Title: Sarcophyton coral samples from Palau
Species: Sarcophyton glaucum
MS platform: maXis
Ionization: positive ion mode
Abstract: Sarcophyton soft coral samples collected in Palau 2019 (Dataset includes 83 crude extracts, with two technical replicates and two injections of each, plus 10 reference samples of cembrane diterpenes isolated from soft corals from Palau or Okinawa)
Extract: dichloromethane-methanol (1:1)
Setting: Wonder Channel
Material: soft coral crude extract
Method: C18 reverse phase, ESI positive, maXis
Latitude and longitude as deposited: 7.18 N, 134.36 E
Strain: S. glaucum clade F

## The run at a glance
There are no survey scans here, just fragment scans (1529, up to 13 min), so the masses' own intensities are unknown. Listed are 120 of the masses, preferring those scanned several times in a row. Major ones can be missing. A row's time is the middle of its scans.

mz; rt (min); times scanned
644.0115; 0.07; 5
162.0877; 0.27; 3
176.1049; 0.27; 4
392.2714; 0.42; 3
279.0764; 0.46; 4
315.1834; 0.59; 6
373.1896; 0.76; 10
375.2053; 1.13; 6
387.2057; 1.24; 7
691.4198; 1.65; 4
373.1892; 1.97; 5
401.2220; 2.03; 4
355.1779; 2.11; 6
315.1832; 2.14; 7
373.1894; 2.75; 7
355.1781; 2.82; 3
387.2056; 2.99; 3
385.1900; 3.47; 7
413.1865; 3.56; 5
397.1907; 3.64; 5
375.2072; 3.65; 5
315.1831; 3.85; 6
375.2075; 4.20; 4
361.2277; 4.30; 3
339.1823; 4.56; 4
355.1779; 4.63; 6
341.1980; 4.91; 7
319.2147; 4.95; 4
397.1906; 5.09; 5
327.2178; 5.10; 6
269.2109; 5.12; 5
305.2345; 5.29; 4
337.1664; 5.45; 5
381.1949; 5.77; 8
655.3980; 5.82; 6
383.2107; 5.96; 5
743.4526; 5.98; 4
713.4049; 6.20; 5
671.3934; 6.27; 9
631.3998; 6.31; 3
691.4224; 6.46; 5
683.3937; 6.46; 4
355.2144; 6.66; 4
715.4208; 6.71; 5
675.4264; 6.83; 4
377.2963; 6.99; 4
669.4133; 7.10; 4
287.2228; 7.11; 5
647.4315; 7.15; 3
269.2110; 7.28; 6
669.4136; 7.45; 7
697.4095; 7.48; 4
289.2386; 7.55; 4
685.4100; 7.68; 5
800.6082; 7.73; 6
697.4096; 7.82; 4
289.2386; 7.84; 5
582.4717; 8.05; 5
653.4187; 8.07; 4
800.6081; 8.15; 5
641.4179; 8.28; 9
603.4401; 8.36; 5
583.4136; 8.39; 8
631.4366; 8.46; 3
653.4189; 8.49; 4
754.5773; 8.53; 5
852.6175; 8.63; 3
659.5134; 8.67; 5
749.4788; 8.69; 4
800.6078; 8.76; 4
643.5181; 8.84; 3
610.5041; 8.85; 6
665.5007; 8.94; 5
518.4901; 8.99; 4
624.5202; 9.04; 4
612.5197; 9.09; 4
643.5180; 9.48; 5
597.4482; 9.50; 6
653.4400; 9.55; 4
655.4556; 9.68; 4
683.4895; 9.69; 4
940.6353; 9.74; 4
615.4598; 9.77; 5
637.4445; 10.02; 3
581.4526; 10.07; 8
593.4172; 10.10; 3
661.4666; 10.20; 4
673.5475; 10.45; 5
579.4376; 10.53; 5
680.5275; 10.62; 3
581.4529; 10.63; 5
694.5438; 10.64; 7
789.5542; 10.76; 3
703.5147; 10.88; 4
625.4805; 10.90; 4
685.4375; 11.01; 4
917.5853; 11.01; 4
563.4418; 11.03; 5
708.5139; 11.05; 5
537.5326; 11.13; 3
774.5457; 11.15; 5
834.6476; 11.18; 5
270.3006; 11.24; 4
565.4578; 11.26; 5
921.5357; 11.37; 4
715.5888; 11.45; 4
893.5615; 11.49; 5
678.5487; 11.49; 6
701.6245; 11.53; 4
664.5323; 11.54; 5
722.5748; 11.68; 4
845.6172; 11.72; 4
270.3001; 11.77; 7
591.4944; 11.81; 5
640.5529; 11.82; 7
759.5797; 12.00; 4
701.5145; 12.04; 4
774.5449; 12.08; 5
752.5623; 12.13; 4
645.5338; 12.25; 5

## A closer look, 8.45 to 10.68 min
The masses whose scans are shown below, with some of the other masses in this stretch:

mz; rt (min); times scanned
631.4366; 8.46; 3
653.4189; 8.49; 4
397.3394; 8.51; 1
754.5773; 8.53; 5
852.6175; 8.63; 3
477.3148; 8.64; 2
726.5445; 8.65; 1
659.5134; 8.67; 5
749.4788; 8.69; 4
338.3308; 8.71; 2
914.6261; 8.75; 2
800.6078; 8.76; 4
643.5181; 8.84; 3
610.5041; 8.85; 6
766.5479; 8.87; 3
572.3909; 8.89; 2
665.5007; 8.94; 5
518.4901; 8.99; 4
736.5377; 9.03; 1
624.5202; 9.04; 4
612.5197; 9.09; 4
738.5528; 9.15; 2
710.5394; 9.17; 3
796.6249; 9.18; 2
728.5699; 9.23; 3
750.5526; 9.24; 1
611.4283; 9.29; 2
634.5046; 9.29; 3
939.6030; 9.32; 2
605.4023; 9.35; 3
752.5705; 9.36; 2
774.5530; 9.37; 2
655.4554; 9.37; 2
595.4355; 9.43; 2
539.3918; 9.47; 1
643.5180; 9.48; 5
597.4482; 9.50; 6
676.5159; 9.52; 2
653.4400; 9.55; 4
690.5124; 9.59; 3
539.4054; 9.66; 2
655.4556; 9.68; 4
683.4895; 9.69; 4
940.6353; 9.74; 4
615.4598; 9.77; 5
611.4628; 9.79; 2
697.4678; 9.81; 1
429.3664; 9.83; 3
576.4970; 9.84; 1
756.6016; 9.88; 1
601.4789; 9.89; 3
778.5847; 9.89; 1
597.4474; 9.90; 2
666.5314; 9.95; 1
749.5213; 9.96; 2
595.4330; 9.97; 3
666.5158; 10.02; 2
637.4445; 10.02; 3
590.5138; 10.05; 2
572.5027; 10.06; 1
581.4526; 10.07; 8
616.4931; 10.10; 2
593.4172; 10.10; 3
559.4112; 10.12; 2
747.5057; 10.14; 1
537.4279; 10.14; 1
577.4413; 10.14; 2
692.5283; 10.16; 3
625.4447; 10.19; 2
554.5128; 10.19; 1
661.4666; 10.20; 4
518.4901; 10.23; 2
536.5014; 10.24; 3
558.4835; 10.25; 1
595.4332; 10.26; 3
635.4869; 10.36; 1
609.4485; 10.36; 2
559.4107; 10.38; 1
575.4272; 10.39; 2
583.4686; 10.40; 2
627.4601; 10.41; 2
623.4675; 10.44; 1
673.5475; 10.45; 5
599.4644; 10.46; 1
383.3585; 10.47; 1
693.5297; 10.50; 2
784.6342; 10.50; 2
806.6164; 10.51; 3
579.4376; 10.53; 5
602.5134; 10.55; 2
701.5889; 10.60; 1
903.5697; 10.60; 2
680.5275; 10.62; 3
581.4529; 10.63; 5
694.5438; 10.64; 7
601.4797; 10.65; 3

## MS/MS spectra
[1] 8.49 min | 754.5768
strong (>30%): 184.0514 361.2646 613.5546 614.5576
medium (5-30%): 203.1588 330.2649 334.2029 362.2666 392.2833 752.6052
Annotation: Tentative composition C43H81NO7P+.
Annotated peaks: m/z 613.5546 C41H73O3+ | m/z 330.2649 C18H36NO4+

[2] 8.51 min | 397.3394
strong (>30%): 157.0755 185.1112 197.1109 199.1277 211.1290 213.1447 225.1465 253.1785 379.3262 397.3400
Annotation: Low-mass fragments fit 157.0755 C10H9N2+. Formula: undetermined. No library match.

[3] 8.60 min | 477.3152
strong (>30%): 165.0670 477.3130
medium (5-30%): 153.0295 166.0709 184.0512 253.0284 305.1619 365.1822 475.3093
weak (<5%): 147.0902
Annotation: Low-mass fragments fit 153.0295 C6H5N2O3+. Formula: undetermined. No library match.

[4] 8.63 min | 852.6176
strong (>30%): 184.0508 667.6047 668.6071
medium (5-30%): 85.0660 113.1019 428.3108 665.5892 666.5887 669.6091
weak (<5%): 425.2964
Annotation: Tentative composition C48H87NO9P+.

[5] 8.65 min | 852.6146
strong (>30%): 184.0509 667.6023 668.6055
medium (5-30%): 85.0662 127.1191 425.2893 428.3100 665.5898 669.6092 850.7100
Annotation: Tentative composition C48H87NO9P+.
Annotated peaks: m/z 667.6023 C45H79O3+ | m/z 425.2893 C24H41O6+ | m/z 184.0509 C12H8O2+•

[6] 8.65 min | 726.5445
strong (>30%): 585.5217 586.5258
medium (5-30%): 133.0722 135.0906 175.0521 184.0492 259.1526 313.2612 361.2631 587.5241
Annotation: The ion is C41H77NO7P+.

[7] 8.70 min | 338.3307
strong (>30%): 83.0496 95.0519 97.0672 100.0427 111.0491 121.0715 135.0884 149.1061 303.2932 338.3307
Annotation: Precursor loses H2O + NH3 to 303.2932. Low-mass fragments fit 83.0496 C5H7O+. Formula: undetermined. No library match.

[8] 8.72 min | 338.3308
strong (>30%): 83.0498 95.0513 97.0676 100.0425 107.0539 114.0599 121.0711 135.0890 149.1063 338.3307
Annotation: Formula: undetermined. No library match.

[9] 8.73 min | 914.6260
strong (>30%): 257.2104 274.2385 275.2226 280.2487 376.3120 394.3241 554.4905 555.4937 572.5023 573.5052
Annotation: Formula: undetermined. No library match.

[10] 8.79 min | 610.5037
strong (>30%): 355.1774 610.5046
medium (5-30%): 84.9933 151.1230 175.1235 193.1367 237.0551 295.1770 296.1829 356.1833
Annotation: Low-mass fragments fit 151.1230 C9H15N2+. Formula: undetermined. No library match.

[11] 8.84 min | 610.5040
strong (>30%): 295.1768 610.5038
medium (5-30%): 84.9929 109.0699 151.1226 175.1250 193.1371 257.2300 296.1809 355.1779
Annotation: Low-mass fragments fit 151.1226 C9H15N2+. Formula: undetermined. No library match.

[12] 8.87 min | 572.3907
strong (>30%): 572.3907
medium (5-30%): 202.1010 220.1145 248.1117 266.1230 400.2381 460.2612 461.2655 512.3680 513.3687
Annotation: Precursor loses C2H4O2 to 512.3680. Formula: undetermined. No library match.

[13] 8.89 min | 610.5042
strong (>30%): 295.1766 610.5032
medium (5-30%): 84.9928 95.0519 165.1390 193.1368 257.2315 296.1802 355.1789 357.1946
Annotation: Low-mass fragments fit 165.1390 C10H17N2+. Formula: undetermined. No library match.

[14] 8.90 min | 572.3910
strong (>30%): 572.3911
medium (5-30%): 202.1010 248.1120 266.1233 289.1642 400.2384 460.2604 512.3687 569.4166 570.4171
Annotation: Precursor loses C2H4O2 to 512.3687. Formula: undetermined. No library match.

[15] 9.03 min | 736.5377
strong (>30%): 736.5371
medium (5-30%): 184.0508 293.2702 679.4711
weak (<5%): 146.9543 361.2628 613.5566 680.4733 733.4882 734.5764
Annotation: Tentative composition C40H75NNaO9+. Another ion of the same compound would help confirm this.

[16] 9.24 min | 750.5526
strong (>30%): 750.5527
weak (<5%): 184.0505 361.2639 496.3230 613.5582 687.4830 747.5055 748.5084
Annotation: Tentative composition C41H77NNaO9+. Another ion of the same compound would help confirm this.

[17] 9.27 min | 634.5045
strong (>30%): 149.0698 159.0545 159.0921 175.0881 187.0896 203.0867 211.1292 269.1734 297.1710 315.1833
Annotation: Formula: undetermined. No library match.

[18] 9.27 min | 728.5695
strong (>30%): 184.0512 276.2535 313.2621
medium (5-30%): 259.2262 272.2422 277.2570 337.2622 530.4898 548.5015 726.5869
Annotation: Likely the lipid HexCer 35:2;O3 (C41H77NO9, [M+H]+).
Annotated peaks: m/z 337.2622 C20H35NO3+• | m/z 276.2535 C15H34NO3+ | m/z 259.2262 C15H31O3+ | m/z 184.0512 C12H8O2+•

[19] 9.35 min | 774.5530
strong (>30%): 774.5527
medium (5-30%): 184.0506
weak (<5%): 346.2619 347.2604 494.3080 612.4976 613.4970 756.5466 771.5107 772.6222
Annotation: Tentative composition C43H77NNaO9+. This scan alone may not settle the call.

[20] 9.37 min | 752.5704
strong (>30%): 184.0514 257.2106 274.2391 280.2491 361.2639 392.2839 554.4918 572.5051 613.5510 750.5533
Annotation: Tentative composition C43H78NO9+.

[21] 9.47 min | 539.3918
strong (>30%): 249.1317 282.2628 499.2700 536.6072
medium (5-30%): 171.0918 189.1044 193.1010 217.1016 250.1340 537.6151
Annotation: Low-mass fragments fit 171.0918 C11H11N2+. Formula: undetermined. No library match.

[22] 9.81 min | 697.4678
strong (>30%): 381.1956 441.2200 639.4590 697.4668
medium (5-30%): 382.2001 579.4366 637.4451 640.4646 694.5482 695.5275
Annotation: Tentative composition C40H66NaO8+. This scan alone may not settle the call.

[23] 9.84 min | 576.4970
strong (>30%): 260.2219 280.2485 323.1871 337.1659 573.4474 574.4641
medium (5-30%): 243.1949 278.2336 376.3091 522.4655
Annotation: Precursor loses 3 H2O to 522.4655. Formula: undetermined. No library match.

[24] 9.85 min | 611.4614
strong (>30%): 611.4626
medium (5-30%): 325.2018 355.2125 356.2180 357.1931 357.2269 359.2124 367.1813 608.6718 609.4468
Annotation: Formula: undetermined. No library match.

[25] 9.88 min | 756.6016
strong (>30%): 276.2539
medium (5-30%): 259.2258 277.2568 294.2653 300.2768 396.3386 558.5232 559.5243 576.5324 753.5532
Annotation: Tentative composition C43H82NO9+. This scan alone may not settle the call.
Annotated peaks: m/z 558.5232 C37H68NO2+ | m/z 396.3386 C28H44O+• | m/z 276.2539 C15H34NO3+ | m/z 259.2258 C15H31O3+

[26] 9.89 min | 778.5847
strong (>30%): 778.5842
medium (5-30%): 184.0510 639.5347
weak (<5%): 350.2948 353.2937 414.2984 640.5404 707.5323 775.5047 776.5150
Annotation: Tentative composition C43H81NNaO9+. Another ion of the same compound would help confirm this.
Annotated peaks: m/z 778.5842 precursor | m/z 639.5347 C42H71O4+ | m/z 414.2984 C24H41NNaO3+ | m/z 184.0510 C12H8O2+•

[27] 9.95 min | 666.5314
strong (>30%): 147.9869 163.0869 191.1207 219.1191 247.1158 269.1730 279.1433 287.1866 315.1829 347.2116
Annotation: Tentative composition C39H72NO7+. Another ion of the same compound would help confirm this.

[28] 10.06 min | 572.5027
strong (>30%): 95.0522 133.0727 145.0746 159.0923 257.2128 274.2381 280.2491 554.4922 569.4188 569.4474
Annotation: Precursor loses H2O to 554.4922. Formula: undetermined. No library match.

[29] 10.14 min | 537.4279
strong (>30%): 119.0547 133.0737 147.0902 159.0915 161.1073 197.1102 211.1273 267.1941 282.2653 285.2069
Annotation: Low-mass fragments fit 161.1073 C10H13N2+. Formula: undetermined. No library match.

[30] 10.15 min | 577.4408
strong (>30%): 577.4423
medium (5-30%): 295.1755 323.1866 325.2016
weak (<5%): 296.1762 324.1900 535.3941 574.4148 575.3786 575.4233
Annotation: Precursor loses C3H6 to 535.3941. Formula: undetermined. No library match.

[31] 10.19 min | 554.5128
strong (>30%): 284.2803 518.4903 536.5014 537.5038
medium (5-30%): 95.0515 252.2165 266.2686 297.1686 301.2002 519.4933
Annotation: Precursor loses H2O to 536.5014, 2 H2O to 518.4903. Formula: undetermined. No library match.

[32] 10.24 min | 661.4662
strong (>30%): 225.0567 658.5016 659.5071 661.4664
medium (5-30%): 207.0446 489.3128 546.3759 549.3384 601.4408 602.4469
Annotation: Tentative composition C37H66NaO8+. This scan alone may not settle the call.

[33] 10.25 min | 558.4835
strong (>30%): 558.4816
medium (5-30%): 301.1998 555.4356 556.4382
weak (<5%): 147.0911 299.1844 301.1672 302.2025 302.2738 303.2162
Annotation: Formula: undetermined. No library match.

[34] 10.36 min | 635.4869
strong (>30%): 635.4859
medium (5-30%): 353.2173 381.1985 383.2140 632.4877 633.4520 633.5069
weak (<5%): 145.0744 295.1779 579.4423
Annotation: Formula: undetermined. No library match.

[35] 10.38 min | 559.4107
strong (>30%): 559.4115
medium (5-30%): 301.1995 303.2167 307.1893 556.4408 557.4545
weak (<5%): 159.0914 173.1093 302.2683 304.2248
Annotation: Formula: undetermined. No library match.

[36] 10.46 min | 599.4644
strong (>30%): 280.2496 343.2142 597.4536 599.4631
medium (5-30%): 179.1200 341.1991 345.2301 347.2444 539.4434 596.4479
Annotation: Precursor loses C2H4O2 to 539.4434. Formula: undetermined. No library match.

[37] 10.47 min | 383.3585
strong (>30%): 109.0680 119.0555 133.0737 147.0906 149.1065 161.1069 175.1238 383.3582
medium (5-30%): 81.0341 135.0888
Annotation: Low-mass fragments fit 161.1069 C10H13N2+, 81.0341 C5H5O+. Formula: undetermined. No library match.

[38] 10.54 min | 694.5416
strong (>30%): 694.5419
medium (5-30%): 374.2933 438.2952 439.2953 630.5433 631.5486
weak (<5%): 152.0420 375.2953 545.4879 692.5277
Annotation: Reads as inorganic or metal-containing ion. This scan alone may not settle the call.

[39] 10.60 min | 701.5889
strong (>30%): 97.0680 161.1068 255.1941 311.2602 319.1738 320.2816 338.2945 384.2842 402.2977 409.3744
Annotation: Low-mass fragments fit 161.1068 C10H13N2+. Formula: undetermined. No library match.

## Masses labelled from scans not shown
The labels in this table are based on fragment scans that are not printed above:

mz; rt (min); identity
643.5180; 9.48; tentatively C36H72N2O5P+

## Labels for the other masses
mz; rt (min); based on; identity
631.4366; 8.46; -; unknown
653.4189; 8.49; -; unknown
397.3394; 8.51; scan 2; unknown
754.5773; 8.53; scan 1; tentatively C43H81NO7P+
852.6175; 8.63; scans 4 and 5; tentatively C48H87NO9P+
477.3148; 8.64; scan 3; unknown
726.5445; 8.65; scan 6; probably C41H77NO7P+
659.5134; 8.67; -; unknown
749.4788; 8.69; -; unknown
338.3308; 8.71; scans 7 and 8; unknown
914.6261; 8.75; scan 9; unknown
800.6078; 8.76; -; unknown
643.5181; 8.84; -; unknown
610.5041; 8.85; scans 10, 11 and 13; unknown
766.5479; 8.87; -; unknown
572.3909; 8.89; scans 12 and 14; unknown
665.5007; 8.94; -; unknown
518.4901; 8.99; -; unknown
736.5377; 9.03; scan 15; tentatively C40H75NNaO9+
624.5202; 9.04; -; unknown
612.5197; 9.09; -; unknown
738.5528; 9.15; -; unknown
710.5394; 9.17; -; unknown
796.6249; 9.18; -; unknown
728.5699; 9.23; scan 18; likely HexCer 35:2;O3, C41H77NO9 [M+H]+
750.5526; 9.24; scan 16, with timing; probably [M+Na]+ of the molecule that gives 728.5699 (likely HexCer 35:2;O3)
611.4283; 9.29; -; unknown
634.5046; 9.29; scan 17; unknown
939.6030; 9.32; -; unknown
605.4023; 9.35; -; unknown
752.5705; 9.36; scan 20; tentatively C43H78NO9+
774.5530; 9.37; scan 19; tentatively C43H77NNaO9+
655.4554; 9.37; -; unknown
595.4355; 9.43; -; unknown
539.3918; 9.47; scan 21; unknown
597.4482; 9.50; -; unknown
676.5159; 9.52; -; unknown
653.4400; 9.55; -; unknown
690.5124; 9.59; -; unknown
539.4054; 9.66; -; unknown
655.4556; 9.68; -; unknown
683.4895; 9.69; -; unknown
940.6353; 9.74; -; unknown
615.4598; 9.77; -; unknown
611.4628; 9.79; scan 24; unknown
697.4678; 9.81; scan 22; tentatively C40H66NaO8+
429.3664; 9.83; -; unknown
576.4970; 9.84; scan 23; unknown
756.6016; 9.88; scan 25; tentatively C43H82NO9+
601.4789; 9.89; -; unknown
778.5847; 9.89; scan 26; tentatively C43H81NNaO9+
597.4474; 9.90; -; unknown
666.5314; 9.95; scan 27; tentatively C39H72NO7+
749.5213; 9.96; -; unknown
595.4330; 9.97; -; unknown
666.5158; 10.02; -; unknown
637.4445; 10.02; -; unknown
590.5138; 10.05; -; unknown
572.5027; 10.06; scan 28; unknown
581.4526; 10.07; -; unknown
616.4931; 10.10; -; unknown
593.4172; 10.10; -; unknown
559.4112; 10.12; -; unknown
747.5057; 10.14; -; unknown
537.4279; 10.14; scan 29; unknown
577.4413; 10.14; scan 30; unknown
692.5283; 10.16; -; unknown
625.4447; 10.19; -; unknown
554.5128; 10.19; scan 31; unknown
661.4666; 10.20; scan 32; tentatively C37H66NaO8+
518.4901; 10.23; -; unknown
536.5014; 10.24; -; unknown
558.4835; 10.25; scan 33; unknown
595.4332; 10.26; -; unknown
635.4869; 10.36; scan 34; unknown
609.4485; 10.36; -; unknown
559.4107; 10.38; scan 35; unknown
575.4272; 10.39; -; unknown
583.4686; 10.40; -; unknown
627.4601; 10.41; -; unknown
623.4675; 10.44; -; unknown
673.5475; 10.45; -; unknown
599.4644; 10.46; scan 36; unknown
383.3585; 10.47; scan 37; unknown
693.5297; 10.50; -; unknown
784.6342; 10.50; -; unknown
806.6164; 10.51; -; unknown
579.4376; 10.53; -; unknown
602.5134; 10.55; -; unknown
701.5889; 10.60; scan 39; unknown
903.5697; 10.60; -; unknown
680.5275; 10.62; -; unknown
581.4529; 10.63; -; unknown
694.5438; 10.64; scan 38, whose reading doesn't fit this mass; unknown
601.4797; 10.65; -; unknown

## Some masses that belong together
- At 9.23 min, 2 masses probably come from one molecule, likely HexCer 35:2;O3 (C41H77NO9): 728.5699 [M+H]+ and 750.5526 [M+Na]+.